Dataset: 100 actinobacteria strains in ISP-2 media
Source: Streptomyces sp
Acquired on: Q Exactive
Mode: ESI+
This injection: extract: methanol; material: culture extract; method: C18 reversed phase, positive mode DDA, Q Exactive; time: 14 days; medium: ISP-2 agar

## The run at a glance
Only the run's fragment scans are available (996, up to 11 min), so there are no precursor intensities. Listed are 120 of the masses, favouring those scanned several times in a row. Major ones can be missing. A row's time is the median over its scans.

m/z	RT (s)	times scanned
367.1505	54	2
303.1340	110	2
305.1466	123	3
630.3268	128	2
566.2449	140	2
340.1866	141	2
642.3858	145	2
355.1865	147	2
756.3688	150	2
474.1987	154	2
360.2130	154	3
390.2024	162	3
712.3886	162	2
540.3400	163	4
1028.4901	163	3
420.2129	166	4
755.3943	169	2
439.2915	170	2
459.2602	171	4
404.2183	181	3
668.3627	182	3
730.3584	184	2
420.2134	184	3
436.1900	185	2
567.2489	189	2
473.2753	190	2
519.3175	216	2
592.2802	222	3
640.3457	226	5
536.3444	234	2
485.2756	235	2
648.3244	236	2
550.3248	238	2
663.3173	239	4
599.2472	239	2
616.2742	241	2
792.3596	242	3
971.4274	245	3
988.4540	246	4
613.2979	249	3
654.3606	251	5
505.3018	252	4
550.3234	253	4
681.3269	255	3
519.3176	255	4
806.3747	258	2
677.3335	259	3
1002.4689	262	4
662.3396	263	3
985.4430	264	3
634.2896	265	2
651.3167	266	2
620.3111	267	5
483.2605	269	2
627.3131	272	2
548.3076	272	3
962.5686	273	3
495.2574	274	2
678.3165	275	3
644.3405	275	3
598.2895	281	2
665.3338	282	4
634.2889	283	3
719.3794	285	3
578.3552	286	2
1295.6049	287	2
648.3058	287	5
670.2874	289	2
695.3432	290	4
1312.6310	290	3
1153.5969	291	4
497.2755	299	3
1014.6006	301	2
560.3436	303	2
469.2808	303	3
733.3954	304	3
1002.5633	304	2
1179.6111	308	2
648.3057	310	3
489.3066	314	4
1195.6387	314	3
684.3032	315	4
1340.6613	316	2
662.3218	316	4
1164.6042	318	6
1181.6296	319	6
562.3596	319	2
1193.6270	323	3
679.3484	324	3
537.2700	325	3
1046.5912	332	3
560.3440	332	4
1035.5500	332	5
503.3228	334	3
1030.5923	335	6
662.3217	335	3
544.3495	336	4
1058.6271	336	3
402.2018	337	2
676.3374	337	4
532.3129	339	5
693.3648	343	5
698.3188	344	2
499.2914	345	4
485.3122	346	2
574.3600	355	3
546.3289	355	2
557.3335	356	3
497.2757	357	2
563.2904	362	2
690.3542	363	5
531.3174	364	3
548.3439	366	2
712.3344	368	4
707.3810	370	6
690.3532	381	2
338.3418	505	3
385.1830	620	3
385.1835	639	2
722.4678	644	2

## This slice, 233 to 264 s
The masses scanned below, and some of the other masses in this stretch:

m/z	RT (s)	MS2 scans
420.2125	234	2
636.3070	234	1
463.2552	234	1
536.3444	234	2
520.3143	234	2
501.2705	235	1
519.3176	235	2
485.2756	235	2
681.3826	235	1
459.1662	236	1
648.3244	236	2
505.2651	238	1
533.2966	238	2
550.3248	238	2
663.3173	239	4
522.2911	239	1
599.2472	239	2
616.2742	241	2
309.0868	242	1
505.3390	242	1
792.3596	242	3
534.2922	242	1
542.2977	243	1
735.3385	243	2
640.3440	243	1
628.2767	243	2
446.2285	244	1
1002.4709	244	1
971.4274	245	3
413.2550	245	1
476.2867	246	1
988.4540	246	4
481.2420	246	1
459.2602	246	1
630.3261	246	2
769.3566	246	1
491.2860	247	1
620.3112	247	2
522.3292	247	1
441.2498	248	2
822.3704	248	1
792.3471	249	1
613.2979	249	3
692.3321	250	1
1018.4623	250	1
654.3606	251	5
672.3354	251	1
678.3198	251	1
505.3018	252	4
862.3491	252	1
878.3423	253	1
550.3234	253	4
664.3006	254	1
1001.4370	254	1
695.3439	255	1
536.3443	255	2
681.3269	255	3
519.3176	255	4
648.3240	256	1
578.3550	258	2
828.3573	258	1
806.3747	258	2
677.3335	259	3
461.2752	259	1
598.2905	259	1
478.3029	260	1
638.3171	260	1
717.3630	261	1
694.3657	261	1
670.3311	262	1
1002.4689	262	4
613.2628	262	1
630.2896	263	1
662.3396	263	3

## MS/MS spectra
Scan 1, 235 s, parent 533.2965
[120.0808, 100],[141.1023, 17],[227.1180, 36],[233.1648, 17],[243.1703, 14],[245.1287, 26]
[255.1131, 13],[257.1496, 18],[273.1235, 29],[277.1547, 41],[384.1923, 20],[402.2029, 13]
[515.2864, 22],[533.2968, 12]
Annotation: Ion C27H41N4O7+, likely [M+H]+ of C27H40N4O7; structure open.
Fragment ions: 533.2968 = C27H41N4O7+ (precursor); 515.2864 = C27H39N4O6+; 402.2029 = C21H28N3O5+; 384.1923 = C21H26N3O4+; 277.1547 = C15H21N2O3+; 273.1235 = C15H17N2O3+; 257.1496 = C12H21N2O4+; 255.1131 = C15H15N2O2+; 245.1287 = C14H17N2O2+; 243.1703 = C12H23N2O3+; 233.1648 = C14H21N2O+; 227.1180 = C14H15N2O+; 141.1023 = C7H13N2O+

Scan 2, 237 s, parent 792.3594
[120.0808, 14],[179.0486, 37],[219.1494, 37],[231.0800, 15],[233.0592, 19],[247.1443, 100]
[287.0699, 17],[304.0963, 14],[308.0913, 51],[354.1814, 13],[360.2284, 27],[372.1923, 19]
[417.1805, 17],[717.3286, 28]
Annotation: Best ion formula, uncertain: C36H54N7O11S+. A better scan would help confirm this.
Fragment ions: 717.3286 = C34H49N6O9S+; 360.2284 = C20H30N3O3+; 247.1443 = C14H19N2O2+; 219.1494 = C13H19N2O+

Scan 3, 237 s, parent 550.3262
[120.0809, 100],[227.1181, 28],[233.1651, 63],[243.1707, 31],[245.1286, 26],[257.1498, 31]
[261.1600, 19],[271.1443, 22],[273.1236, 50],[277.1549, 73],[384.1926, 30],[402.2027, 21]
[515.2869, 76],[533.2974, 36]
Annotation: Ion C27H44N5O7+, likely [M+NH4]+ of C27H40N4O7; structure open. Class: Carboxylic acids and derivatives.
Fragment ions: 533.2974 = C27H41N4O7+; 515.2869 = C27H39N4O6+; 402.2027 = C21H28N3O5+; 384.1926 = C23H28O5+•; 277.1549 = C15H21N2O3+; 273.1236 = C15H17N2O3+; 271.1443 = C16H19N2O2+; 261.1600 = C15H21N2O2+; 257.1498 = C12H21N2O4+; 245.1286 = C14H17N2O2+; 243.1707 = C12H23N2O3+; 233.1651 = C14H21N2O+; 227.1181 = C14H15N2O+

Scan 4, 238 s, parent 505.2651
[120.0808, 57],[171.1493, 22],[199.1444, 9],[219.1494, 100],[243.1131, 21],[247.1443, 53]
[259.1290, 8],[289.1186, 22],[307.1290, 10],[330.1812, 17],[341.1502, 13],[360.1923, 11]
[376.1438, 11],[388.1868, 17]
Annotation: Best ion formula, uncertain: C25H37N4O7+.
Fragment ions: 388.1868 = C20H26N3O5+; 376.1438 = C22H20N2O4+•; 360.1923 = C19H26N3O4+; 341.1502 = C19H21N2O4+; 330.1812 = C18H24N3O3+; 307.1290 = C15H19N2O5+; 289.1186 = C15H17N2O4+; 259.1290 = C11H19N2O5+; 247.1443 = C14H19N2O2+; 243.1131 = C14H15N2O2+; 219.1494 = C13H19N2O+; 199.1444 = C10H19N2O2+; 171.1493 = C9H19N2O+

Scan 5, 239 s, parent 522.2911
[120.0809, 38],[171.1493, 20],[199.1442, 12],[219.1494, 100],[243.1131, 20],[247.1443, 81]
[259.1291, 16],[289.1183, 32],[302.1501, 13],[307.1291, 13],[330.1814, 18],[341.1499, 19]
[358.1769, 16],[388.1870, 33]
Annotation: Best ion formula, uncertain: C25H40N5O7+.
Fragment ions: 388.1870 = C20H26N3O5+; 358.1769 = C19H24N3O4+; 330.1814 = C18H24N3O3+; 307.1291 = C15H19N2O5+; 302.1501 = C16H20N3O3+; 289.1183 = C15H17N2O4+; 259.1291 = C11H19N2O5+; 247.1443 = C14H19N2O2+; 243.1131 = C14H15N2O2+; 219.1494 = C13H19N2O+; 199.1442 = C10H19N2O2+; 171.1493 = C9H19N2O+

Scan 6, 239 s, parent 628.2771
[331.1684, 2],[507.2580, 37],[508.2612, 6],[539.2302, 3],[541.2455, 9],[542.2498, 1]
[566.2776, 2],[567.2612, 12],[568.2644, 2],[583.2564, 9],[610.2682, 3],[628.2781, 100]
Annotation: Ion C34H38N5O7+, likely [M+H]+ of C34H37N5O7; structure open. Class: Polypeptides. A better scan would help confirm this.
Possible structures for C34H37N5O7 [M+H]+ (probability): NC(Cc1ccccc1)C(=O)NC(Cc1c[nH]c2ccccc12)C(=O)NC(Cc1ccccc1)C(=O)NC(CCC(=O)O)C(=O)O (in silico): 0.15; other: 0.85
Fragment ions: 628.2781 = C34H38N5O7+ (precursor); 610.2682 = C34H36N5O6+; 583.2564 = C33H35N4O6+; 567.2612 = C33H35N4O5+; 566.2776 = C33H36N5O4+; 541.2455 = C31H33N4O5+; 539.2302 = C31H31N4O5+; 507.2580 = C28H35N4O5+; 331.1684 = C23H23O2+

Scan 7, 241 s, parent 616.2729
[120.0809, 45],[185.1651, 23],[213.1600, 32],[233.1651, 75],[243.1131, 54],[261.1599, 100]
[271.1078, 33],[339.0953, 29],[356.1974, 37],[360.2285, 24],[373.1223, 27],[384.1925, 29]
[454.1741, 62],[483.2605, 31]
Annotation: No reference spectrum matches. No formula scored well.

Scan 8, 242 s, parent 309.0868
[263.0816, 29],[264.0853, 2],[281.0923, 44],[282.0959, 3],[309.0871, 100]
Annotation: Likely Flazin, O=C(O)c1cc2c([nH]c3ccccc32)c(-c2ccc(CO)o2)n1 (C17H12N2O4, [M+H]+).
Possible structures for C17H12N2O4 [M+H]+ (probability): Flazin, O=C(O)c1cc2c([nH]c3ccccc32)c(-c2ccc(CO)o2)n1: 0.76; other: 0.24
Fragment ions: 309.0871 = C17H13N2O4+ (precursor); 281.0923 = C16H13N2O3+; 263.0816 = C16H11N2O2+

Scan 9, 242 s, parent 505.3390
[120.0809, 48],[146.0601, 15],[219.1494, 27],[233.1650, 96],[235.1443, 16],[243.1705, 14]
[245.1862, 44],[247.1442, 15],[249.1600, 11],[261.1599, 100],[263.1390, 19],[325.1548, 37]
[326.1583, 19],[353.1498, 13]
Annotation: Best ion formula, uncertain: C27H45N4O5+.
Fragment ions: 326.1583 = C14H22N4O5+•; 263.1390 = C14H19N2O3+; 261.1599 = C15H21N2O2+; 249.1600 = C14H21N2O2+; 247.1442 = C14H19N2O2+; 245.1862 = C12H25N2O3+; 243.1705 = C12H23N2O3+; 235.1443 = C13H19N2O2+; 233.1650 = C14H21N2O+; 219.1494 = C13H19N2O+; 146.0601 = C9H8NO+

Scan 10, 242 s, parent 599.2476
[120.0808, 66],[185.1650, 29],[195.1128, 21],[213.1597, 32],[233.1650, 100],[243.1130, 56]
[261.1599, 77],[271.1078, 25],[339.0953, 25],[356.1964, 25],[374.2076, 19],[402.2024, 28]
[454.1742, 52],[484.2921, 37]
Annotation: Best ion formula, uncertain: C31H36N4NaO7+. This ion alone may not settle the call.
Fragment ions: 243.1130 = C14H15N2O2+; 233.1650 = C14H21N2O+; 213.1597 = C11H21N2O2+; 195.1128 = C10H15N2O2+; 185.1650 = C10H21N2O+

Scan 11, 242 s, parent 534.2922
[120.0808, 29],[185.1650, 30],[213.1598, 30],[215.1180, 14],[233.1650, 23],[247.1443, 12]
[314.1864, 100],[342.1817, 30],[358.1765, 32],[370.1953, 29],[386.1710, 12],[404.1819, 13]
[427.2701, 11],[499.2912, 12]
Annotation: Ion C26H40N5O7+, likely [M+H]+ of C26H39N5O7; structure open. A better scan would help confirm this.
Possible structures for C26H39N5O7 [M+H]+ (probability): CC(=O)NCCCCCNC(=O)CCC(=O)N(O)CCCCCNC(=O)C1COC(c2ccccc2O)=N1 (in silico): 0.10; other: 0.90
Fragment ions: 404.1819 = C20H26N3O6+; 386.1710 = C20H24N3O5+; 370.1953 = C17H28N3O6+; 358.1765 = C19H24N3O4+; 342.1817 = C19H24N3O3+; 314.1864 = C18H24N3O2+; 247.1443 = C14H19N2O2+; 233.1650 = C14H21N2O+; 215.1180 = C13H15N2O+; 213.1598 = C11H21N2O2+; 185.1650 = C10H21N2O+

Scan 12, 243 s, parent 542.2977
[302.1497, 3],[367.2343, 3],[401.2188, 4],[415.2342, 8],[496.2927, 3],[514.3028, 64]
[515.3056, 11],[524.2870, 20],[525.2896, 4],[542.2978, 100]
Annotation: Ion C28H40N5O6+, likely [M+H]+ of C28H39N5O6; structure open. Class: Carboxylic acids and derivatives.
Fragment ions: 542.2978 = C28H40N5O6+ (precursor); 524.2870 = C28H38N5O5+; 514.3028 = C27H40N5O5+; 496.2927 = C27H38N5O4+; 415.2342 = C22H31N4O4+; 401.2188 = C21H29N4O4+; 367.2343 = C18H31N4O4+; 302.1497 = C16H20N3O3+

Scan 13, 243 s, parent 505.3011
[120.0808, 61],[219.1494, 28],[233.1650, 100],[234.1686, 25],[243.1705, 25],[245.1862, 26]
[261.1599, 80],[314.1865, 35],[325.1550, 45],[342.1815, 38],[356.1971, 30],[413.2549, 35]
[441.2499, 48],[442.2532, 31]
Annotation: Ion C26H41N4O6+, likely [M+H]+ of C26H40N4O6; structure open.
Fragment ions: 441.2499 = C24H33N4O4+; 413.2549 = C23H33N4O3+; 356.1971 = C20H26N3O3+; 342.1815 = C19H24N3O3+; 314.1865 = C18H24N3O2+; 261.1599 = C15H21N2O2+; 245.1862 = C12H25N2O3+; 243.1705 = C12H23N2O3+; 233.1650 = C14H21N2O+; 219.1494 = C13H19N2O+

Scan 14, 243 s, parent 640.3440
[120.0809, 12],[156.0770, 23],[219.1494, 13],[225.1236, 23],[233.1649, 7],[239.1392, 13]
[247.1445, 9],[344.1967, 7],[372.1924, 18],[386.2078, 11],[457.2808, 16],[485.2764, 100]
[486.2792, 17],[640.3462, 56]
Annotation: Ion C32H46N7O7+, likely [M+H]+ of C32H45N7O7; structure open.
Fragment ions: 640.3462 = C32H46N7O7+ (precursor); 485.2764 = C26H37N4O5+; 457.2808 = C25H37N4O4+; 344.1967 = C19H26N3O3+; 247.1445 = C14H19N2O2+; 239.1392 = C12H19N2O3+; 233.1649 = C14H21N2O+; 225.1236 = C11H17N2O3+; 219.1494 = C13H19N2O+; 156.0770 = C6H10N3O2+

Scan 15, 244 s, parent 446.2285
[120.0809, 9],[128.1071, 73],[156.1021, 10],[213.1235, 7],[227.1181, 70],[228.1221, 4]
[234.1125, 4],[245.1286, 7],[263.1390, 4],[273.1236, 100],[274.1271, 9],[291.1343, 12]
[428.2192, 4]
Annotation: Best ion formula, uncertain: C23H32N3O6+.
Fragment ions: 428.2192 = C23H30N3O5+; 291.1343 = C15H19N2O4+; 273.1236 = C15H17N2O3+; 263.1390 = C14H19N2O3+; 245.1286 = C14H17N2O2+; 234.1125 = C13H16NO3+; 227.1181 = C14H15N2O+; 213.1235 = C10H17N2O3+; 156.1021 = C8H14NO2+; 128.1071 = C7H14NO+

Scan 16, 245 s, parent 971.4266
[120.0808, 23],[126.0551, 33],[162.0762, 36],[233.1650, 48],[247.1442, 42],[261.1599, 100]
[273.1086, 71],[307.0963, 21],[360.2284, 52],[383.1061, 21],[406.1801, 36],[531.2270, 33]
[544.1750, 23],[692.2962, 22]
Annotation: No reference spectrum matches. No formula scored well. By mass alone: 126.0551 C6H8NO2+.

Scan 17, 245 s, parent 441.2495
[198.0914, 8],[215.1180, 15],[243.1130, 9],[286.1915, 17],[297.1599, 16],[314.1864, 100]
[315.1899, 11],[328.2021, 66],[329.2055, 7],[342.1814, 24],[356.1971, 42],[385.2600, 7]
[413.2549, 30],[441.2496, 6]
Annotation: Ion C24H33N4O4+, likely [M+H]+ of C24H32N4O4; structure open. Class: Carboxylic acids and derivatives.
Fragment ions: 441.2496 = C24H33N4O4+ (precursor); 413.2549 = C23H33N4O3+; 385.2600 = C22H33N4O2+; 356.1971 = C20H26N3O3+; 342.1814 = C19H24N3O3+; 328.2021 = C19H26N3O2+; 314.1864 = C18H24N3O2+; 297.1599 = C18H21N2O2+; 286.1915 = C17H24N3O+; 243.1130 = C14H15N2O2+; 215.1180 = C13H15N2O+; 198.0914 = C13H12NO+

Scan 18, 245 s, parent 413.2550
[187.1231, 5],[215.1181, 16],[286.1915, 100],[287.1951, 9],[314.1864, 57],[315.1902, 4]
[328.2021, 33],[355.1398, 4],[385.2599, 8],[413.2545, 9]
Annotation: Best ion formula, uncertain: C23H33N4O3+.
Fragment ions: 413.2545 = C23H33N4O3+ (precursor); 385.2599 = C22H33N4O2+; 328.2021 = C19H26N3O2+; 314.1864 = C18H24N3O2+; 286.1915 = C17H24N3O+; 215.1181 = C13H15N2O+; 187.1231 = C12H15N2+

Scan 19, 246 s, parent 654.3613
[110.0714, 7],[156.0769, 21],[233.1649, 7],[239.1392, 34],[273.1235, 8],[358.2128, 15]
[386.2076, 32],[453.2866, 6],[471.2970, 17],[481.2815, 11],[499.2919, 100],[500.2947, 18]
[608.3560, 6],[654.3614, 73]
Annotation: Ion C33H48N7O7+, likely [M+H]+ of C33H47N7O7; structure open.
Fragment ions: 654.3614 = C33H48N7O7+ (precursor); 608.3560 = C32H46N7O5+; 499.2919 = C27H39N4O5+; 481.2815 = C27H37N4O4+; 471.2970 = C26H39N4O4+; 358.2128 = C20H28N3O3+; 273.1235 = C15H17N2O3+; 239.1392 = C12H19N2O3+; 233.1649 = C14H21N2O+; 156.0769 = C6H10N3O2+; 110.0714 = C5H8N3+

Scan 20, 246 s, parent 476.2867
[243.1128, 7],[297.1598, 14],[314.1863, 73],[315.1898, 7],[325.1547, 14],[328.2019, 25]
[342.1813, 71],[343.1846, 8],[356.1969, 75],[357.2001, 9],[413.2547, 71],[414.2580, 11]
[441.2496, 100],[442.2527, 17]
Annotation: Ion C24H38N5O5+, likely [M+NH4]+ of C24H34N4O5; structure open.
Fragment ions: 441.2496 = C24H33N4O4+; 413.2547 = C23H33N4O3+; 356.1969 = C20H26N3O3+; 342.1813 = C19H24N3O3+; 328.2019 = C19H26N3O2+; 314.1863 = C18H24N3O2+; 297.1598 = C18H21N2O2+; 243.1128 = C14H15N2O2+

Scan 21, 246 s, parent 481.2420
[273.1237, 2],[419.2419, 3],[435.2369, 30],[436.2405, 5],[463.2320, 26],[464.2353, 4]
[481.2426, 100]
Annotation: Appears at about the same time as scan 20, and the two masses fit one molecule, C24H34N4O5, as [M+NH4]+ there and [M+Na]+ here. That would make the ion C24H34N4NaO5+.
Fragment ions: 481.2426 = C24H34N4NaO5+ (precursor); 463.2320 = C24H32N4NaO4+; 435.2369 = C23H32N4NaO3+; 419.2419 = C23H32N4NaO2+

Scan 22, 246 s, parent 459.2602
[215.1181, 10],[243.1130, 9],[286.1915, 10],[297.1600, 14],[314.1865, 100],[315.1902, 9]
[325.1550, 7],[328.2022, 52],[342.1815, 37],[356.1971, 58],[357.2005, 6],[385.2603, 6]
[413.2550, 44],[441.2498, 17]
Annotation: Elutes with scan 20, and together they fit one molecule, C24H34N4O5, as [M+NH4]+ there and [M+H]+ here. So this ion is probably C24H35N4O5+.
Fragment ions: 441.2498 = C24H33N4O4+; 413.2550 = C23H33N4O3+; 385.2603 = C22H33N4O2+; 356.1971 = C20H26N3O3+; 342.1815 = C19H24N3O3+; 328.2022 = C19H26N3O2+; 325.1550 = C19H21N2O3+; 314.1865 = C18H24N3O2+; 297.1600 = C18H21N2O2+; 286.1915 = C17H24N3O+; 243.1130 = C14H15N2O2+; 215.1181 = C13H15N2O+

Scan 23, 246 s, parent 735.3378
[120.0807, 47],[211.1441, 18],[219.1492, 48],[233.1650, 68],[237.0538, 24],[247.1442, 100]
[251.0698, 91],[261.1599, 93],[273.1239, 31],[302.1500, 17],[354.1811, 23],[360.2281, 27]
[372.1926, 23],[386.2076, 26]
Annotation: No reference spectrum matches. No formula scored well.

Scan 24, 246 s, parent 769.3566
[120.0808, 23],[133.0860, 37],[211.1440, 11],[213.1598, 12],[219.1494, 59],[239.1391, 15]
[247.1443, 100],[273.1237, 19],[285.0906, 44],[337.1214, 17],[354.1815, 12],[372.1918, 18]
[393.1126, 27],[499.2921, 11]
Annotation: Best ion formula, uncertain: C39H50N6NaO9+. A better scan would help confirm this.
Fragment ions: 247.1443 = C14H19N2O2+; 239.1391 = C12H19N2O3+; 219.1494 = C13H19N2O+; 213.1598 = C11H21N2O2+; 211.1440 = C11H19N2O2+

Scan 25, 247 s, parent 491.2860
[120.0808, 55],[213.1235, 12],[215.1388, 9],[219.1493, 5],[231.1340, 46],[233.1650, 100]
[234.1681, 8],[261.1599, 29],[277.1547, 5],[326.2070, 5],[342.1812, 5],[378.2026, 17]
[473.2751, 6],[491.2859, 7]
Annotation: Ion C25H39N4O6+, likely [M+H]+ of C25H38N4O6; structure open.
Fragment ions: 491.2859 = C25H39N4O6+ (precursor); 473.2751 = C25H37N4O5+; 378.2026 = C19H28N3O5+; 342.1812 = C19H24N3O3+; 326.2070 = C16H28N3O4+; 277.1547 = C15H21N2O3+; 261.1599 = C15H21N2O2+; 233.1650 = C14H21N2O+; 231.1340 = C10H19N2O4+; 219.1493 = C13H19N2O+; 215.1388 = C10H19N2O3+; 213.1235 = C10H17N2O3+

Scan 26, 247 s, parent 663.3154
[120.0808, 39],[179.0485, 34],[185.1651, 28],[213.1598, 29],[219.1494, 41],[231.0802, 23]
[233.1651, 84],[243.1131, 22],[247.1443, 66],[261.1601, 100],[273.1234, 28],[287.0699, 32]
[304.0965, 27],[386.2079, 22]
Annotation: Best ion formula, uncertain: C39H43N4O6+.
Fragment ions: 386.2079 = C21H28N3O4+; 304.0965 = C19H14NO3+; 287.0699 = C19H11O3+; 273.1234 = C15H17N2O3+; 261.1601 = C15H21N2O2+; 247.1443 = C14H19N2O2+; 243.1131 = C14H15N2O2+; 233.1651 = C14H21N2O+; 231.0802 = C17H11O+; 219.1494 = C13H19N2O+; 213.1598 = C11H21N2O2+; 185.1651 = C10H21N2O+; 179.0485 = C13H7O+

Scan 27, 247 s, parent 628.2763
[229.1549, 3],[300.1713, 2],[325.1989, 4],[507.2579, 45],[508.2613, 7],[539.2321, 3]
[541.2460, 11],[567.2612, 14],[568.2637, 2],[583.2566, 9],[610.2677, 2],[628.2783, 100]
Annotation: Ion C34H38N5O7+, likely [M+H]+ of C34H37N5O7; structure open. A better scan would help confirm this.
Possible structures for C34H37N5O7 [M+H]+ (probability): NC(Cc1ccccc1)C(=O)NC(Cc1c[nH]c2ccccc12)C(=O)NC(Cc1ccccc1)C(=O)NC(CCC(=O)O)C(=O)O (in silico): 0.14; other: 0.86
Fragment ions: 628.2783 = C34H38N5O7+ (precursor); 610.2677 = C34H36N5O6+; 583.2566 = C33H35N4O6+; 567.2612 = C33H35N4O5+; 541.2460 = C31H33N4O5+; 507.2579 = C28H35N4O5+; 300.1713 = C17H22N3O2+; 229.1549 = C11H21N2O3+

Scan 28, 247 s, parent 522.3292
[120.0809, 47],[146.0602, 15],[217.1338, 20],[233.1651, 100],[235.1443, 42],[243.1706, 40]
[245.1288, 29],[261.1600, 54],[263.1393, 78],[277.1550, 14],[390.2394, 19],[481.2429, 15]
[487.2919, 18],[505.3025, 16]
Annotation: Appears at about the same time as scan 13, and the two masses fit one molecule, C26H40N4O6, as [M+H]+ there and [M+NH4]+ here. That would make the ion C26H44N5O6+.
Fragment ions: 505.3025 = C26H41N4O6+; 487.2919 = C26H39N4O5+; 390.2394 = C21H32N3O4+; 277.1550 = C15H21N2O3+; 263.1393 = C14H19N2O3+; 261.1600 = C15H21N2O2+; 245.1288 = C14H17N2O2+; 243.1706 = C12H23N2O3+; 235.1443 = C13H19N2O2+; 233.1651 = C14H21N2O+; 217.1338 = C13H17N2O+; 146.0602 = C9H8NO+

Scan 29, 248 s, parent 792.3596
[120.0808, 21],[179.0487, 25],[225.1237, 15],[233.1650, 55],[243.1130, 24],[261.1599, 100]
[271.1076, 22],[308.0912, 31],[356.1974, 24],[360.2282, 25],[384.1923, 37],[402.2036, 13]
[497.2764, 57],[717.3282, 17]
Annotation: Best ion formula, uncertain: C36H54N7O11S+.
Fragment ions: 717.3282 = C34H49N6O9S+; 360.2282 = C20H30N3O3+; 261.1599 = C15H21N2O2+; 233.1650 = C14H21N2O+; 225.1237 = C11H17N2O3+

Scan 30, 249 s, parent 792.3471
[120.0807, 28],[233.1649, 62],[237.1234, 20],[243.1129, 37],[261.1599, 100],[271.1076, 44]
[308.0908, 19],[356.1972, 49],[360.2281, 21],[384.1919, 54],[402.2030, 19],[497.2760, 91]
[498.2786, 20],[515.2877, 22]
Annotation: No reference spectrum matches. No formula scored well.

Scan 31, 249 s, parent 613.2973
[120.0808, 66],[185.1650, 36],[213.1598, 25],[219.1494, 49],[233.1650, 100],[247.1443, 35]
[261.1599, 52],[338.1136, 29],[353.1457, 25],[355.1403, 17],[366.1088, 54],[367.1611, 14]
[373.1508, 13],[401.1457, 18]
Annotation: Ion C30H41N6O8+, likely [M+H]+ of C30H40N6O8; structure open. Class: Carboxylic acids and derivatives.
Fragment ions: 401.1457 = C19H21N4O6+; 373.1508 = C18H21N4O5+; 367.1611 = C16H23N4O6+; 366.1088 = C19H16N3O5+; 353.1457 = C15H21N4O6+; 338.1136 = C18H16N3O4+; 261.1599 = C15H21N2O2+; 247.1443 = C14H19N2O2+; 233.1650 = C14H21N2O+; 219.1494 = C13H19N2O+; 213.1598 = C11H21N2O2+; 185.1650 = C10H21N2O+

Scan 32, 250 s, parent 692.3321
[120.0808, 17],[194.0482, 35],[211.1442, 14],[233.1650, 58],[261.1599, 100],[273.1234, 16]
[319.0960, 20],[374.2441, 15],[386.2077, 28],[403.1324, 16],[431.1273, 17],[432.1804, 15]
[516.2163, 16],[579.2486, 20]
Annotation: Ion C33H50N5O9S+, likely [M+H]+ of C33H49N5O9S; structure open.
Fragment ions: 579.2486 = C27H39N4O8S+; 516.2163 = C26H34N3O6S+; 432.1804 = C18H30N3O7S+; 431.1273 = C21H23N2O6S+; 403.1324 = C20H23N2O5S+; 374.2441 = C21H32N3O3+; 261.1599 = C15H21N2O2+; 233.1650 = C14H21N2O+; 211.1442 = C11H19N2O2+; 194.0482 = C6H12NO4S+

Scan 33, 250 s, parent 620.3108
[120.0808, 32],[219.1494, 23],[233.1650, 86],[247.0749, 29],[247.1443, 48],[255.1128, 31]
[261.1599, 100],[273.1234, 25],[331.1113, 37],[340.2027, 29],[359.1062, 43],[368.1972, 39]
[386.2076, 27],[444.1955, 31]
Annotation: Ion C30H46N5O7S+, likely [M+H]+ of C30H45N5O7S; structure open.
Fragment ions: 444.1955 = C23H30N3O4S+; 359.1062 = C18H19N2O4S+; 261.1599 = C15H21N2O2+; 247.1443 = C14H19N2O2+; 233.1650 = C14H21N2O+; 219.1494 = C13H19N2O+

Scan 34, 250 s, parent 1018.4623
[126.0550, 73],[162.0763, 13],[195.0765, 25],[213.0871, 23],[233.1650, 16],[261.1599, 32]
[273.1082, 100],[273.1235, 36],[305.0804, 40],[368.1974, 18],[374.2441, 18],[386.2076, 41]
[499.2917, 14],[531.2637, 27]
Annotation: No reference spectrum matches. No formula scored well. By mass alone: 126.0550 C6H8NO2+.

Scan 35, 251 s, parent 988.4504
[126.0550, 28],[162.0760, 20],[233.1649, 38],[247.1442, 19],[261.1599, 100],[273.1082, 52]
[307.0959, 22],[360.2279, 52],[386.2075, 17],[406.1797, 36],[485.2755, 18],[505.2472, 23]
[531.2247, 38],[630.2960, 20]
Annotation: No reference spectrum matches. No formula scored well. By mass alone: 126.0550 C6H8NO2+.

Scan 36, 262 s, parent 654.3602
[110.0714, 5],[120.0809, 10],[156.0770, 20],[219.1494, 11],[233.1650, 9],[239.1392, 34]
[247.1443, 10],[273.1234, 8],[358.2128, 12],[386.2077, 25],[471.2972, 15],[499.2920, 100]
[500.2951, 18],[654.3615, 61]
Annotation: Ion C33H48N7O7+, likely [M+H]+ of C33H47N7O7; structure open.
Fragment ions: 654.3615 = C33H48N7O7+ (precursor); 499.2920 = C27H39N4O5+; 471.2972 = C26H39N4O4+; 358.2128 = C20H28N3O3+; 273.1234 = C15H17N2O3+; 247.1443 = C14H19N2O2+; 239.1392 = C12H19N2O3+; 233.1650 = C14H21N2O+; 219.1494 = C13H19N2O+; 156.0770 = C6H10N3O2+; 110.0714 = C5H8N3+

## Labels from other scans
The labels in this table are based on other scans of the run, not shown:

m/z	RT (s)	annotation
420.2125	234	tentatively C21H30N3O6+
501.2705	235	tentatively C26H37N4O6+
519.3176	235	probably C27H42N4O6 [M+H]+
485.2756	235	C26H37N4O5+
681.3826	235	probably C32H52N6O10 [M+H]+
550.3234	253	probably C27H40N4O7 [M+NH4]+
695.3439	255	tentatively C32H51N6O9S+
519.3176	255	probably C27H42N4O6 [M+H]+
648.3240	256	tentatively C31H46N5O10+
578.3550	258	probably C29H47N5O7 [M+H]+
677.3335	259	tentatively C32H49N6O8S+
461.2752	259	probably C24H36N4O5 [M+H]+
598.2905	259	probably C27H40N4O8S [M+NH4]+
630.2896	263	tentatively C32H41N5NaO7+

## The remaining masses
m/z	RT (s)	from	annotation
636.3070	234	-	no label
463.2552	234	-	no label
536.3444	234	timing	probably [M+NH4]+ of the molecule that gives 519.3176 (C27H42N4O6)
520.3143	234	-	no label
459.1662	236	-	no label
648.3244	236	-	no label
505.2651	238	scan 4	tentatively C25H37N4O7+
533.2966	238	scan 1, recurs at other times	probably C27H40N4O7 [M+H]+ (perhaps background, or a peak's tail)
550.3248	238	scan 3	probably C27H40N4O7 [M+NH4]+
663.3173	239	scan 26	tentatively C39H43N4O6+
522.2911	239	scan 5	tentatively C25H40N5O7+
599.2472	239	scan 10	tentatively C31H36N4NaO7+
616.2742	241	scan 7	no label
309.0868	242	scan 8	likely Flazin, C17H12N2O4 [M+H]+
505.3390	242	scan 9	tentatively C27H45N4O5+
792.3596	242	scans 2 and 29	tentatively C36H54N7O11S+
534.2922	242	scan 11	probably C26H39N5O7 [M+H]+
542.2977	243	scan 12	probably C28H39N5O6 [M+H]+
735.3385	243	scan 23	no label
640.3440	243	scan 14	probably C32H45N7O7 [M+H]+
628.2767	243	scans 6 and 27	probably C34H37N5O7 [M+H]+
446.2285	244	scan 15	tentatively C23H32N3O6+
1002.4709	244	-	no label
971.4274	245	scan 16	no label
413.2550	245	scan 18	tentatively C23H33N4O3+
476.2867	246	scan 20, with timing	probably [M+NH4]+ of the molecule that gives 459.2602 (C24H34N4O5)
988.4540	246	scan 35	no label
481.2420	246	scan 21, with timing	probably [M+Na]+ of the molecule that gives 459.2602 (C24H34N4O5)
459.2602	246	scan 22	probably C24H34N4O5 [M+H]+
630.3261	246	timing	probably [M+NH4]+ of the molecule that gives 613.2979 (C30H40N6O8)
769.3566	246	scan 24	tentatively C39H50N6NaO9+
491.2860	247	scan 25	probably C25H38N4O6 [M+H]+
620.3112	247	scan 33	probably C30H45N5O7S [M+H]+
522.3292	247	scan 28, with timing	probably [M+NH4]+ of the molecule that gives 505.3018 (C26H40N4O6)
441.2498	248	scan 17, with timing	probably [M+H-H2O]+ of the molecule that gives 459.2602 (C24H34N4O5)
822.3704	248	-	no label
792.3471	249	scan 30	no label
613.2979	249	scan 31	probably C30H40N6O8 [M+H]+
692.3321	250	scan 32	probably C33H49N5O9S [M+H]+
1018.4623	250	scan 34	no label
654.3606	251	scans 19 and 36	probably C33H47N7O7 [M+H]+
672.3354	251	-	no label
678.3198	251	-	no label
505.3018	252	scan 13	probably C26H40N4O6 [M+H]+
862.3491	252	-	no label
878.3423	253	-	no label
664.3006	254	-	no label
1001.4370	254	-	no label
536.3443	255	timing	probably [M+NH4]+ of the molecule that gives 519.3176 (C27H42N4O6)
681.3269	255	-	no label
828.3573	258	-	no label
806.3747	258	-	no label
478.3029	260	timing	probably [M+NH4]+ of the molecule that gives 461.2752 (C24H36N4O5)
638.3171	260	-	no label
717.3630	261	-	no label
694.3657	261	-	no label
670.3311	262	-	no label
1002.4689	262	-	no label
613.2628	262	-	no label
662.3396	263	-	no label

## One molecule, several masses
- At 235 s, 2 masses probably come from one molecule, C27H42N4O6: 519.3176 [M+H]+ and 536.3444 [M+NH4]+.
- At 246 s, 4 masses probably come from one molecule, C24H34N4O5: 459.2602 [M+H]+, 481.2420 [M+Na]+, 476.2867 [M+NH4]+ and 441.2498 [M+H-H2O]+.
- At 249 s, 2 masses probably come from one molecule, C30H40N6O8: 613.2979 [M+H]+ and 630.3261 [M+NH4]+.
- At 252 s, 2 masses probably come from one molecule, C26H40N4O6: 505.3018 [M+H]+ and 522.3292 [M+NH4]+.
- At 255 s, 2 masses probably come from one molecule, C27H42N4O6: 519.3176 [M+H]+ and 536.3443 [M+NH4]+.
- At 259 s, 2 masses probably come from one molecule, C24H36N4O5: 461.2752 [M+H]+ and 478.3029 [M+NH4]+.